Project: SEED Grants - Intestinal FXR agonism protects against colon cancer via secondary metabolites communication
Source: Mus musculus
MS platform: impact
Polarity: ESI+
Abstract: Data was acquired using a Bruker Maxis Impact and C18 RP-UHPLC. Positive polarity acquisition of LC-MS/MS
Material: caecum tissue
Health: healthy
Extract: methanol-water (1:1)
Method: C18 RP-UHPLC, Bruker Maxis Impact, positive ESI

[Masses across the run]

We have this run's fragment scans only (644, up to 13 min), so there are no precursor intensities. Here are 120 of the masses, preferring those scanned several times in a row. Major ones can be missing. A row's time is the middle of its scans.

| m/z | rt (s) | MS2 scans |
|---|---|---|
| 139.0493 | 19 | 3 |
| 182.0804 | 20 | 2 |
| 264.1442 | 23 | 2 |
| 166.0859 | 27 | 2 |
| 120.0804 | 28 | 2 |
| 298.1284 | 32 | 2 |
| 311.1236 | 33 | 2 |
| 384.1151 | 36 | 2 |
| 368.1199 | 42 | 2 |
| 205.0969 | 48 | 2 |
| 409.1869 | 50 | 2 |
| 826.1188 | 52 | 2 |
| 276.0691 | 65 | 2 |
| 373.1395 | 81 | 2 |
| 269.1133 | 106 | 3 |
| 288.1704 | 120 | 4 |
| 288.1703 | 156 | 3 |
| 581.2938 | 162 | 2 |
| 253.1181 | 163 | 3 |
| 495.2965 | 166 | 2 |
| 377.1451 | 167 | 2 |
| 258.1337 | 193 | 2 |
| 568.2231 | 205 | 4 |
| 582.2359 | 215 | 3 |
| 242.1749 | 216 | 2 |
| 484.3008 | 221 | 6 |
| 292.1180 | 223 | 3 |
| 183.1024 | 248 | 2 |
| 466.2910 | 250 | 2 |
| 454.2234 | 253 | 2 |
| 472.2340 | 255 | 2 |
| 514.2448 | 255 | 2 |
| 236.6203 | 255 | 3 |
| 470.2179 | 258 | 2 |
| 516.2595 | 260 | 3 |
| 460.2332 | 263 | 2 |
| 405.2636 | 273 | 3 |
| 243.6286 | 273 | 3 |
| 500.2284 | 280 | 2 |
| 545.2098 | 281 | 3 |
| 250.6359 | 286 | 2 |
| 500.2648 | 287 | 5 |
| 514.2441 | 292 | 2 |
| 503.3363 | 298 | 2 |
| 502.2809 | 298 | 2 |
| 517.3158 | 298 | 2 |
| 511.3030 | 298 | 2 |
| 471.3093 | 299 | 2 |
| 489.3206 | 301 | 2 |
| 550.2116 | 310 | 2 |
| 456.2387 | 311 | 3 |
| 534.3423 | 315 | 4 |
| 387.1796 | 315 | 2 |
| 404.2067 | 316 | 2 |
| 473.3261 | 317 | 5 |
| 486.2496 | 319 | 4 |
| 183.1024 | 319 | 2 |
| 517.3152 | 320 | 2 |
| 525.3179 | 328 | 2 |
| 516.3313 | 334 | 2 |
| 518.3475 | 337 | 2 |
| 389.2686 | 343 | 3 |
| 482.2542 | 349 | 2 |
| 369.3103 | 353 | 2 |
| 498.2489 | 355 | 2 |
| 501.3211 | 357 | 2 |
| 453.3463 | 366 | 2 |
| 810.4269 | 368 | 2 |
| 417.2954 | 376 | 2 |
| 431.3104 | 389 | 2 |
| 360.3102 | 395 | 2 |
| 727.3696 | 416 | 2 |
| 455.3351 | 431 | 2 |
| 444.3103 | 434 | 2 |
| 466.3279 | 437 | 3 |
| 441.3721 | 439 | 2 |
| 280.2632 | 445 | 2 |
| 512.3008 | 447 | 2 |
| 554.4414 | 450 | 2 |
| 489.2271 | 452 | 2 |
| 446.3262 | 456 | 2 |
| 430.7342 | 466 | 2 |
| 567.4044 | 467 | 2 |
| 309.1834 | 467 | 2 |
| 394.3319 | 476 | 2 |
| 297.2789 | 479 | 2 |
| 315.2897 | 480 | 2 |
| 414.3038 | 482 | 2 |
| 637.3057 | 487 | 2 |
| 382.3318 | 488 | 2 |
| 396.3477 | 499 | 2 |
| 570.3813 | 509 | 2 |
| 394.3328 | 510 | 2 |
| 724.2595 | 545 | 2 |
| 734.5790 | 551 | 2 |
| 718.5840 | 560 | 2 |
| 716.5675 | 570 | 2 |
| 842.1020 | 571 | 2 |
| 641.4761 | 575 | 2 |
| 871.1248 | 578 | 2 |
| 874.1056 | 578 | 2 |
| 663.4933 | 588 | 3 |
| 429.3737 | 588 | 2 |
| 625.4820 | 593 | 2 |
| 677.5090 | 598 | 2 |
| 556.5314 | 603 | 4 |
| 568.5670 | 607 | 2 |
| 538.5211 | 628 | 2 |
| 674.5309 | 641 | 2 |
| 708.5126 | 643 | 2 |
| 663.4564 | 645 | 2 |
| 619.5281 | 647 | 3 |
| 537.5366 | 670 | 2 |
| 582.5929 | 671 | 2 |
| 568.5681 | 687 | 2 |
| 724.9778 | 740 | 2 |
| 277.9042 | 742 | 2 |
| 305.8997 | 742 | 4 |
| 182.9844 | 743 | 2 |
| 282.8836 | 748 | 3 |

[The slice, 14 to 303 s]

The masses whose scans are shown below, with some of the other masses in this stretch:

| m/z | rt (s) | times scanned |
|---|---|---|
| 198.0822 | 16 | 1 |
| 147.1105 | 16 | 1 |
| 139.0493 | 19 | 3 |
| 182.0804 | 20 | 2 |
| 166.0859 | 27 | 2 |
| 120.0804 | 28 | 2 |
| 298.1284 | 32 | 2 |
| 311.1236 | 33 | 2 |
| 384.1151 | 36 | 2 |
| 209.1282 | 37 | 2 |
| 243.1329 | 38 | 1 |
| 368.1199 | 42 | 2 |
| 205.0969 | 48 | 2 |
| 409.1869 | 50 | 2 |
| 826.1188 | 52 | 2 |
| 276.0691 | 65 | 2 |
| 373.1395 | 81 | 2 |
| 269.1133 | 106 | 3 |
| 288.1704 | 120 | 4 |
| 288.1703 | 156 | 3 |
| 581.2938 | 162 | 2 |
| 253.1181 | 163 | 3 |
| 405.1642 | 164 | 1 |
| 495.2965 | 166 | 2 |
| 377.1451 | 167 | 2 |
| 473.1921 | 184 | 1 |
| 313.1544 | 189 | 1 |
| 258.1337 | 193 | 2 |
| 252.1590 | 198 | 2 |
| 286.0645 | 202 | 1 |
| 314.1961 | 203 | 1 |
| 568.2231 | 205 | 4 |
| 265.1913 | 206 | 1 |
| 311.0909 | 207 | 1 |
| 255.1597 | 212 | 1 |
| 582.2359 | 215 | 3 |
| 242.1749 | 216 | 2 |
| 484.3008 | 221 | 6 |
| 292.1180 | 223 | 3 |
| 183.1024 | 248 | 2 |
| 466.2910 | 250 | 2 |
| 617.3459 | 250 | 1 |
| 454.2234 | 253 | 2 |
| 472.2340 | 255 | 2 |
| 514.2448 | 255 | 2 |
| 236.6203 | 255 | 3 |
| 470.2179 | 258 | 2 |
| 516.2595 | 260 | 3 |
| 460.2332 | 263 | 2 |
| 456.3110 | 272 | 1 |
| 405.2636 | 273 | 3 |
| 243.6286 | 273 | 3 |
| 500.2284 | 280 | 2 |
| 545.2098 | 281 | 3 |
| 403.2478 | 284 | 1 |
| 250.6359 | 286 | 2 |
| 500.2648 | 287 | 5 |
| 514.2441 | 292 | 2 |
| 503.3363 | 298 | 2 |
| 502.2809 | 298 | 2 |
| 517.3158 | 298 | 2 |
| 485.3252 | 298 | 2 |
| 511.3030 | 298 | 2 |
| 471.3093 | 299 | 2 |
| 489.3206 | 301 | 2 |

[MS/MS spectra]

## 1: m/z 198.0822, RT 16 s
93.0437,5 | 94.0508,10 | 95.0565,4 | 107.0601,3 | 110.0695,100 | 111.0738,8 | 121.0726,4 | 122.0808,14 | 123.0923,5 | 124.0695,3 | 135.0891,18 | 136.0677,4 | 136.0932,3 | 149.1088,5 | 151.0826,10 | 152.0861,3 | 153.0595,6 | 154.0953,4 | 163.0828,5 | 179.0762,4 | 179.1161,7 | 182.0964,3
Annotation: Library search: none. Formula: undetermined. Small ions: 123.0923 C7H11N2+.

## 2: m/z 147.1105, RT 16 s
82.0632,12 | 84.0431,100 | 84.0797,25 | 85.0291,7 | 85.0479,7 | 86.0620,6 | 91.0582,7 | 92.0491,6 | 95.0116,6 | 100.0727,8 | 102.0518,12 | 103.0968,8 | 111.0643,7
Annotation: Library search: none. Formula: undetermined. Losses from the precursor: C2H7N to 102.0518. Small ions: 103.0968 C3H11N4+, 84.0797 C5H10N+. Possible markers: 84.0797 (lysine or pipecolate immonium).

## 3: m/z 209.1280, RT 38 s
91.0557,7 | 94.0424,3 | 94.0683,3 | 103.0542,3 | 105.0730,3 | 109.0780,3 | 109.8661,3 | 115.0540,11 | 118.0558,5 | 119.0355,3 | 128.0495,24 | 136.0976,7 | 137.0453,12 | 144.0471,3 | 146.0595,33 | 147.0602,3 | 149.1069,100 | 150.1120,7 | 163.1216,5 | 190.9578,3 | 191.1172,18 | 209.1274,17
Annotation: Ion formula C11H17N2O2+; adduct and structure open.
Peaks:
115.0540 C9H7+
128.0495 C9H6N+
146.0595 C9H8NO+
149.1069 C9H13N2+ (C2H4O2 lost)
163.1216 C10H15N2+ (CH2O2 lost)
191.1172 C11H15N2O+ (H2O lost)
209.1274 C11H17N2O2+ (precursor)

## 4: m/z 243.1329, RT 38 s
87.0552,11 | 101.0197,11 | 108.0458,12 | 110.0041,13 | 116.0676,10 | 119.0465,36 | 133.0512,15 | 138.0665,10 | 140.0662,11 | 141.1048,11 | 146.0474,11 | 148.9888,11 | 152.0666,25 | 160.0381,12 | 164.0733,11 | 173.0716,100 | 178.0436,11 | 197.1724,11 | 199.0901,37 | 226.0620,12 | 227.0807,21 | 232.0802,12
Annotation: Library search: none. Formula: undetermined. Small ions: 87.0552 C3H7N2O+.

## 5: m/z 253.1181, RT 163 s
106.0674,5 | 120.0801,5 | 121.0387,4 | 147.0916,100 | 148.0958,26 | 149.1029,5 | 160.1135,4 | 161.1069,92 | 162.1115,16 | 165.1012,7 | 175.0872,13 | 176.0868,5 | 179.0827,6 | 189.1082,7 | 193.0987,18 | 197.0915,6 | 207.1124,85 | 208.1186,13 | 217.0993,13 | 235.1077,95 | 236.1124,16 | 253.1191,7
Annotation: Ion C12H17N2O4+, likely [M+H]+ of C12H16N2O4; structure open.
Peaks:
120.0801 C8H10N+
147.0916 C9H11N2+
161.1069 C10H13N2+ (C2H4O4 lost)
165.1012 C9H13N2O+ (C3H4O3 lost)
175.0872 C10H11N2O+ (C2H6O3 lost)
197.0915 C9H13N2O3+ (C3H4O lost)
207.1124 C11H15N2O2+ (CH2O2 lost)
235.1077 C12H15N2O3+ (H2O lost)
253.1191 C12H17N2O4+ (precursor)
Chance of each structure for C12H16N2O4 [M+H]+:
3-ethyl-2,5-pyrazinedipropanoic acid, CCc1nc(CCC(=O)O)cnc1CCC(=O)O (0.43)
Cc1nc(CCC(=O)O)c(C)nc1CCC(=O)O (0.11)
O=C(O)CCCc1cnc(CCCC(=O)O)cn1 (in silico) (0.03)
none of these (0.43)

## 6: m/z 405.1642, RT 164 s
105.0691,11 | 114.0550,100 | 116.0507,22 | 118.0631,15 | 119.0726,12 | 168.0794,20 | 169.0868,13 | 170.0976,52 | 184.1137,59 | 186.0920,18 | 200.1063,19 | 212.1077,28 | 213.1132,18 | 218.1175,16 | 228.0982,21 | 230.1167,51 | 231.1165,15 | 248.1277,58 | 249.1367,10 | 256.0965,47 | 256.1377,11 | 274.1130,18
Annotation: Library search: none. Formula: undetermined. Small ions: 114.0550 C5H8NO2+, 105.0691 C8H9+.

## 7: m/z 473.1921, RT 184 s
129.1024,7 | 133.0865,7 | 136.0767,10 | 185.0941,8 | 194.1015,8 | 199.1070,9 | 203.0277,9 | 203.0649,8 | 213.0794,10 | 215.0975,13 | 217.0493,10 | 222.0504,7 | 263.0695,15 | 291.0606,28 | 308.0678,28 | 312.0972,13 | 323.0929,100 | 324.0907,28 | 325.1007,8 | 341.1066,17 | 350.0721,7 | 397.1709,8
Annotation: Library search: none. Formula: undetermined. Small ions: 133.0865 C6H13O3+, 129.1024 C6H13N2O+.

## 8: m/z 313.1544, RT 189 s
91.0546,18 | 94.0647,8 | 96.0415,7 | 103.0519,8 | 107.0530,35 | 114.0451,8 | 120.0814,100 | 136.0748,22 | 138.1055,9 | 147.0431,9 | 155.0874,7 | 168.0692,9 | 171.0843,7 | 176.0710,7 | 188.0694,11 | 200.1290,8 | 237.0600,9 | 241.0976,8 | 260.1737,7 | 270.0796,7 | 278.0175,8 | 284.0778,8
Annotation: Ion C18H21N2O3+, likely [M+H]+ of C18H20N2O3; structure open.
Peaks:
91.0546 C7H7+
94.0647 C6H8N+
120.0814 C8H10N+
136.0748 C8H10NO+
147.0431 C9H7O2+
176.0710 C10H10NO2+
188.0694 C11H10NO2+
241.0976 C14H13N2O2+ (C4H8O lost)

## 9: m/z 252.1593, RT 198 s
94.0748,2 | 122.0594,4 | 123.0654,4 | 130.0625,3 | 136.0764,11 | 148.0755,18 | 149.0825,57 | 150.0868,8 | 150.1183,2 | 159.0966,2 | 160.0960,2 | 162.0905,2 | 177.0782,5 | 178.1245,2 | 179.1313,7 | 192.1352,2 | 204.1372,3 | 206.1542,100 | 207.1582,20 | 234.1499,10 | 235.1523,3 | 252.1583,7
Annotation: Ion C14H22NO3+, likely [M+H]+ of C14H21NO3; structure open.
Peaks:
122.0594 C7H8NO+
136.0764 C8H10NO+
148.0755 C9H10NO+
149.0825 C9H11NO+•
206.1542 C13H20NO+ (CH2O2 lost)
234.1499 C14H20NO2+ (H2O lost)
252.1583 C14H22NO3+ (precursor)

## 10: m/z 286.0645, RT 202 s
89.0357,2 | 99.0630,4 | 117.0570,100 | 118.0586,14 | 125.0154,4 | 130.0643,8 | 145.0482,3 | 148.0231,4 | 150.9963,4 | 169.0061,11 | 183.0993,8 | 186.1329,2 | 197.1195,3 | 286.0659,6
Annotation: Best ion formula, uncertain: C14H12N3O2S+.
Peaks:
117.0570 C8H7N+•
130.0643 C9H8N+
169.0061 C6H5N2O2S+
286.0659 C14H12N3O2S+ (precursor)

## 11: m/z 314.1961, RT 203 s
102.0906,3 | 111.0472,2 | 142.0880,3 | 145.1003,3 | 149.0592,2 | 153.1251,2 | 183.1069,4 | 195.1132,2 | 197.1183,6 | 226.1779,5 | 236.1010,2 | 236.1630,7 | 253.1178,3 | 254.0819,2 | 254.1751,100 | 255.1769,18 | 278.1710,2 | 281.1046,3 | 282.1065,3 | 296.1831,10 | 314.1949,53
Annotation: Best ion formula, uncertain: C16H28NO5+. This scan alone may not settle the call.
Peaks:
236.1630 C14H22NO2+ (C2H6O3 lost)
254.1751 C14H24NO3+ (C2H4O2 lost)
296.1831 C16H26NO4+ (H2O lost)
314.1949 C16H28NO5+ (precursor)

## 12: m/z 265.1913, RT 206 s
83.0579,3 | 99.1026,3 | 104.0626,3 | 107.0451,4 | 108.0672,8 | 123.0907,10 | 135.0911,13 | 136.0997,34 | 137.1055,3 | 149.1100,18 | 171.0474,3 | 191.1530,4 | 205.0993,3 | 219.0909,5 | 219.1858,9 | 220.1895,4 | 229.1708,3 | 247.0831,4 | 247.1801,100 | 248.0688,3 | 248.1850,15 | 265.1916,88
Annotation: Ion formula C15H25N2O2+; adduct and structure open.
Peaks:
123.0907 C7H11N2+
135.0911 C8H11N2+
136.0997 C8H12N2+•
219.1858 C14H23N2+ (CH2O2 lost)
247.1801 C15H23N2O+ (H2O lost)
265.1916 C15H25N2O2+ (precursor)

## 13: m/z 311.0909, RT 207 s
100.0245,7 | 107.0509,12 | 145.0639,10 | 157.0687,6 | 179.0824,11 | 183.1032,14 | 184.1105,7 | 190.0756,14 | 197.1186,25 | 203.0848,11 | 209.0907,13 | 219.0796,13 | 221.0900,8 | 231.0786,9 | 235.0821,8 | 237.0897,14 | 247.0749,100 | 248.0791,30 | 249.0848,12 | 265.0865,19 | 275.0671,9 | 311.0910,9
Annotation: Ion formula C18H15O5+; adduct and structure open.
Peaks:
145.0639 C10H9O+
203.0848 C16H11+
219.0796 C16H11O+ (C2H4O4 lost)
231.0786 C17H11O+ (CH4O4 lost)
237.0897 C16H13O2+ (C2H2O3 lost)
247.0749 C17H11O2+ (CH2O2 + H2O lost)
265.0865 C17H13O3+ (CH2O2 lost)
311.0910 C18H15O5+ (precursor)

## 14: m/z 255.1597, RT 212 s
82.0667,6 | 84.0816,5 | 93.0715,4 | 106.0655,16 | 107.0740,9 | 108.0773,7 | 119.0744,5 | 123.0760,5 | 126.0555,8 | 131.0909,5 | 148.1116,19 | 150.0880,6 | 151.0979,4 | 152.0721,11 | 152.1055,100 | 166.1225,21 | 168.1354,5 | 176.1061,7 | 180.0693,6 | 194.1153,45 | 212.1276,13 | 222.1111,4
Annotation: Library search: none. Formula: undetermined. Small ions: 148.1116 C10H14N+, 106.0655 C7H8N+, 84.0816 C5H10N+.

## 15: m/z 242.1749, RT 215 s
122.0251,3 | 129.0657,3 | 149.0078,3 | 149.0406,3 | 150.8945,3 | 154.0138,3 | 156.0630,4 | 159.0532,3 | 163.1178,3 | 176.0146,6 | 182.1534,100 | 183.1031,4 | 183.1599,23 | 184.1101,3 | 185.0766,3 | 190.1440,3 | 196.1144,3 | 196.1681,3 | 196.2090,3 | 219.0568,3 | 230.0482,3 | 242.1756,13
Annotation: Ion C13H24NO3+, likely [M+H]+ of C13H23NO3; structure open.
Peaks:
182.1534 C11H20NO+ (C2H4O2 lost)
242.1756 C13H24NO3+ (precursor)

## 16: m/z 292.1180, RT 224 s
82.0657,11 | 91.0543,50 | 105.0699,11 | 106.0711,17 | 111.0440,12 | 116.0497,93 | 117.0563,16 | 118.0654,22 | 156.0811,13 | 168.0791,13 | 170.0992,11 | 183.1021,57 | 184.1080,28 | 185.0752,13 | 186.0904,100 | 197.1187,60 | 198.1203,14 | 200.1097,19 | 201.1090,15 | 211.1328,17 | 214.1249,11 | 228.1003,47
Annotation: Ion C15H18NO5+, likely [M+H]+ of C15H17NO5; structure open.
Peaks:
82.0657 C5H8N+
91.0543 C7H7+
105.0699 C8H9+
111.0440 C6H7O2+
116.0497 C8H6N+
117.0563 C8H7N+•
118.0654 C8H8N+
156.0811 C11H10N+
183.1021 C10H15O3+
186.0904 C12H12NO+
197.1187 C14H15N+•
228.1003 C14H14NO2+ (CH2O2 + H2O lost)

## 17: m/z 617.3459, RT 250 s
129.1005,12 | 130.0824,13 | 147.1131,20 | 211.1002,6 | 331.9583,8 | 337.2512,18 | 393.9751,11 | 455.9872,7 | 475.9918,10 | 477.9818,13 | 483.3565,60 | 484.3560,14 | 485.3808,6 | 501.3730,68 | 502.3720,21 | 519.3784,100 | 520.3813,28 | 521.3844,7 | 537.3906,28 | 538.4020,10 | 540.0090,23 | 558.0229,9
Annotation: Ion C30H53N2O9S+, likely [M+H]+ of C30H52N2O9S; structure open. Class: Steroids and steroid derivatives.
Peaks:
147.1131 C6H15N2O2+
211.1002 C8H19O4S+
483.3565 C27H49NO6+•
485.3808 C28H53O6+
501.3730 C27H53N2O4S+
502.3720 C27H52NO7+
519.3784 C30H51N2O5+ (H2O4S lost)
537.3906 C30H53N2O6+ (SO3 lost)
Chance of each structure for C30H52N2O9S [M+H]+:
CC(CCC(=O)NC(CCCCN)C(=O)O)C1CCC2C3C(O)CC4CC(OS(=O)(=O)O)CCC4(C)C3CC(O)C12C (in silico) (0.11)
none of these (0.89)

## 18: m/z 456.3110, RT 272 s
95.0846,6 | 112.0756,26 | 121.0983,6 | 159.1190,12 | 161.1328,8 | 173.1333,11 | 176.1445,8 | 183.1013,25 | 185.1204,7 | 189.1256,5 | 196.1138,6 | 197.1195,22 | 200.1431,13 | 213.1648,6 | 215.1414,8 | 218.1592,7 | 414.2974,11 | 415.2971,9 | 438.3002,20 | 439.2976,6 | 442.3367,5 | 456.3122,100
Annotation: Best ion formula, uncertain: C28H42NO4+.
Peaks:
95.0846 C7H11+
112.0756 C6H10NO+
161.1328 C12H17+
173.1333 C13H17+
183.1013 C10H15O3+
185.1204 C13H15N+•
197.1195 C14H15N+•
200.1431 C14H18N+
213.1648 C16H21+
215.1414 C15H19O+
414.2974 C26H40NO3+ (C2H2O lost)
438.3002 C28H40NO3+ (H2O lost)
456.3122 C28H42NO4+ (precursor)
Chance of each structure for C28H41NO4 [M+H]+:
CC12COC(Cc3ccccc3)OC1CCC1(C)C(CC(=O)N3CCCCC3)C(O)CCC21 (0.15)
CC(=O)NC(C)CCC(=O)C(C)=C1C(=O)CC2C3CC=C4CC(O)CCC4(C)C3CCC12C (0.05)
none of these (0.80)

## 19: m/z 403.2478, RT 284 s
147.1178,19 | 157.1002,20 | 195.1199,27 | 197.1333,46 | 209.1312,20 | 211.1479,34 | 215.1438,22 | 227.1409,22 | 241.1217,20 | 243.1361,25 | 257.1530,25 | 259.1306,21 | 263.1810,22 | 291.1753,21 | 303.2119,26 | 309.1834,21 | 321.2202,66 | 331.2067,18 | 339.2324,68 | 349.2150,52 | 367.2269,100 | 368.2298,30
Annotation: Formula C24H34O5, ion [M+H]+. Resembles Dehydrocholic acid (CC(CCC(=O)O)C1CCC2C3C(=O)CC4CC(=O)CCC4(C)C3CC(=O)C12C) but not peak for peak; possibly an isomer. Class: Lipids and lipid-like molecules > Steroids and steroid derivatives.
Peaks:
157.1002 C12H13+
197.1333 C15H17+
209.1312 C16H17+
211.1479 C16H19+
241.1217 C16H17O2+
243.1361 C16H19O2+
257.1530 C17H21O2+
259.1306 C16H19O3+
291.1753 C21H23O+
303.2119 C23H27+
309.1834 C21H25O2+
321.2202 C23H29O+
331.2067 C24H27O+
339.2324 C23H31O2+ (CH2O2 + H2O lost)
349.2150 C24H29O2+ (3 H2O lost)
367.2269 C24H31O3+ (2 H2O lost)

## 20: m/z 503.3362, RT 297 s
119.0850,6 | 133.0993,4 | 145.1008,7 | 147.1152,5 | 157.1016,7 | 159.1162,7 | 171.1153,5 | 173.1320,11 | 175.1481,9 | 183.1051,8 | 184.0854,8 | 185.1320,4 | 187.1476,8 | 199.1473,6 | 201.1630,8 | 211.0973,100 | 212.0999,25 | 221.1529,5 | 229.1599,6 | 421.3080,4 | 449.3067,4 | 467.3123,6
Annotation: Best ion formula, uncertain: C30H47O6+.
Peaks:
119.0850 C9H11+
145.1008 C11H13+
157.1016 C12H13+
159.1162 C12H15+
173.1320 C13H17+
175.1481 C13H19+
185.1320 C14H17+
187.1476 C14H19+
199.1473 C15H19+
201.1630 C15H21+
211.0973 C11H15O4+
221.1529 C14H21O2+
421.3080 C29H41O2+
449.3067 C30H41O3+ (3 H2O lost)
467.3123 C30H43O4+ (2 H2O lost)

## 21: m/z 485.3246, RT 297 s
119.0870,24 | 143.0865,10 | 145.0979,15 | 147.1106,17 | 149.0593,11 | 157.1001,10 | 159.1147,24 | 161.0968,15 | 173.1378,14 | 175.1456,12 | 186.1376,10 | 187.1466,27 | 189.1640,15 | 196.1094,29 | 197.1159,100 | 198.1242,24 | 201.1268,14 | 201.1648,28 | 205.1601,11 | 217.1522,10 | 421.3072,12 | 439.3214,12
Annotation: Best ion formula, uncertain: C30H45O5+.
Peaks:
149.0593 C9H9O2+
157.1001 C12H13+
161.0968 C11H13O+
187.1466 C14H19+
189.1640 C14H21+
196.1094 C11H16O3+•
197.1159 C11H17O3+
201.1268 C14H17O+
421.3072 C29H41O2+ (CH2O2 + H2O lost)
439.3214 C29H43O3+ (CH2O2 lost)

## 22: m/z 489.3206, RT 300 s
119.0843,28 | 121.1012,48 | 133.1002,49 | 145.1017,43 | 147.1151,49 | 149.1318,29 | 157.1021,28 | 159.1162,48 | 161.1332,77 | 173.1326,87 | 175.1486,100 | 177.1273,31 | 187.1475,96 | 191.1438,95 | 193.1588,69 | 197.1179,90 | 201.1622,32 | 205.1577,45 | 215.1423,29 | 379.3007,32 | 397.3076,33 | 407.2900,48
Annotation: Ion C29H45O6+, likely [M+H]+ of C29H44O6; structure open.
Peaks:
119.0843 C9H11+
121.1012 C9H13+
133.1002 C10H13+
145.1017 C11H13+
149.1318 C11H17+
159.1162 C12H15+
161.1332 C12H17+
173.1326 C13H17+
175.1486 C13H19+
177.1273 C12H17O+
187.1475 C14H19+
191.1438 C13H19O+
193.1588 C13H21O+
197.1179 C11H17O3+
201.1622 C15H21+
205.1577 C14H21O+
215.1423 C15H19O+
379.3007 C27H39O+
397.3076 C27H41O2+ (C2H4O4 lost)
Chance of each structure for C29H44O6 [M+H]+:
CC1(C)CCC2(C(=O)O)CCC3=C(CCC4C3(C)CCC3C4(C)CC(O)C(O)C3(C)C(=O)O)C2C1 (0.15)
none of these (0.85)

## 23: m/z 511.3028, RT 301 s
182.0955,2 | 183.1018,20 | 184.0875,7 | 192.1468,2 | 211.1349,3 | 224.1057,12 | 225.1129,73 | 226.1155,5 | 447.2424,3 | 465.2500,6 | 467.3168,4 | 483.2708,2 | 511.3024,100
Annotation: Comes out with scan 22, and together they fit one molecule, C29H44O6, as [M+H]+ there and [M+Na]+ here. That would make the ion C29H44NaO6+.
Peaks:
183.1018 C10H15O3+
225.1129 C12H17O4+
511.3024 C29H44NaO6+ (precursor)

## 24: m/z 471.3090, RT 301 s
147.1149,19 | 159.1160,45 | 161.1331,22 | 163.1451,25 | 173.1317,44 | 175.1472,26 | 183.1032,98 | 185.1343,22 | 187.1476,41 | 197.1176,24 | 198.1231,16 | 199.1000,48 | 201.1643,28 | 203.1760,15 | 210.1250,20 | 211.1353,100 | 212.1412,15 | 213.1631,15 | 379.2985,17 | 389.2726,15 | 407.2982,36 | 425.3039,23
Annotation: Appears at about the same time as scan 22, and the two masses fit one molecule, C29H44O6, as [M+H]+ there and [M+H-H2O]+ here. That would make the ion C29H43O5+.

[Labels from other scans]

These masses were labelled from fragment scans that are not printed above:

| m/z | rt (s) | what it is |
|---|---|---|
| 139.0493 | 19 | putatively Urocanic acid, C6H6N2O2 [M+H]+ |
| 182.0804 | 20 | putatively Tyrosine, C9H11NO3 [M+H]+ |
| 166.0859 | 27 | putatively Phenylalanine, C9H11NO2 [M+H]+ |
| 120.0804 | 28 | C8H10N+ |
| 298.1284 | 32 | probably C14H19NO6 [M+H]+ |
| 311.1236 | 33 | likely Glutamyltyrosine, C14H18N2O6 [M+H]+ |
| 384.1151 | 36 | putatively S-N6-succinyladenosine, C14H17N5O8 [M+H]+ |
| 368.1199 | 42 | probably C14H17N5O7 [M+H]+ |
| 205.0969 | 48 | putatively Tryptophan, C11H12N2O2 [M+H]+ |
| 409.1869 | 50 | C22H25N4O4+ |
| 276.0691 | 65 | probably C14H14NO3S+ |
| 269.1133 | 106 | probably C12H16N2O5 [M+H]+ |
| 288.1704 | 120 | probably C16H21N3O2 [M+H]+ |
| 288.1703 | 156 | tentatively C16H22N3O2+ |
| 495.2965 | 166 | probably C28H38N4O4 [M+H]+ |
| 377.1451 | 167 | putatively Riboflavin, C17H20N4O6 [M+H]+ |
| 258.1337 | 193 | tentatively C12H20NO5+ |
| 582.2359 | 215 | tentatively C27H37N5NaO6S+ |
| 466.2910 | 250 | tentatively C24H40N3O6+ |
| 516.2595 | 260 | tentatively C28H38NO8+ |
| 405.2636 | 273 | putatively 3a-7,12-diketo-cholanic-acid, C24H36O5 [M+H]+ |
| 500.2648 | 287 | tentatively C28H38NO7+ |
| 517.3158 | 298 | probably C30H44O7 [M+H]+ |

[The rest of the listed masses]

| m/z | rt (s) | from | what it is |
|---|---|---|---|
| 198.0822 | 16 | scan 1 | no label |
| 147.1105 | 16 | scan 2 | no label |
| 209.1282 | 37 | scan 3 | C11H17N2O2+ |
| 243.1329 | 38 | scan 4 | no label |
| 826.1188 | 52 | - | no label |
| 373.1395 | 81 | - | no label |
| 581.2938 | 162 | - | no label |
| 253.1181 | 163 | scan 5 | probably C12H16N2O4 [M+H]+ |
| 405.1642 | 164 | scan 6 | no label |
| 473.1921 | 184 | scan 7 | no label |
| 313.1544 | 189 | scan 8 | probably C18H20N2O3 [M+H]+ |
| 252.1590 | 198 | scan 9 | probably C14H21NO3 [M+H]+ |
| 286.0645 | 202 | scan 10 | tentatively C14H12N3O2S+ |
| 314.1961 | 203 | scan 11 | tentatively C16H28NO5+ |
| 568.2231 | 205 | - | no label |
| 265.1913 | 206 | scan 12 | C15H25N2O2+ |
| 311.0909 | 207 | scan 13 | C18H15O5+ |
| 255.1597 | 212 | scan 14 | no label |
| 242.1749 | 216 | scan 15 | probably C13H23NO3 [M+H]+ |
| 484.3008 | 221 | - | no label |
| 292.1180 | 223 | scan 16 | probably C15H17NO5 [M+H]+ |
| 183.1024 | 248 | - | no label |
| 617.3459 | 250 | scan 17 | probably C30H52N2O9S [M+H]+ |
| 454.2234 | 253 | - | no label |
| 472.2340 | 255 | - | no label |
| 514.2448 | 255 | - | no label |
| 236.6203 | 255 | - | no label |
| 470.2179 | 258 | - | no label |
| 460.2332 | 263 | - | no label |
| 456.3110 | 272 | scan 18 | tentatively C28H42NO4+ |
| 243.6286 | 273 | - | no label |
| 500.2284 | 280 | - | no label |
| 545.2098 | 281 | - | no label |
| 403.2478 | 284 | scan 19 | tentatively Dehydrocholic acid or an isomer, C24H34O5 [M+H]+ |
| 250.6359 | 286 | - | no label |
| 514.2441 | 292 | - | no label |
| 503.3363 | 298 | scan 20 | tentatively C30H47O6+ |
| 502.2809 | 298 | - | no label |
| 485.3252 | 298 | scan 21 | tentatively C30H45O5+ |
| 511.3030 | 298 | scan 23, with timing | probably [M+Na]+ of the molecule that gives 489.3206 (C29H44O6) |
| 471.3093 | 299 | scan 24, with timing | probably [M+H-H2O]+ of the molecule that gives 489.3206 (C29H44O6) |
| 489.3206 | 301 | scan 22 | probably C29H44O6 [M+H]+ |

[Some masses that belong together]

- At 301 s, 3 masses probably come from one molecule, C29H44O6: 489.3206 [M+H]+, 511.3030 [M+Na]+ and 471.3093 [M+H-H2O]+.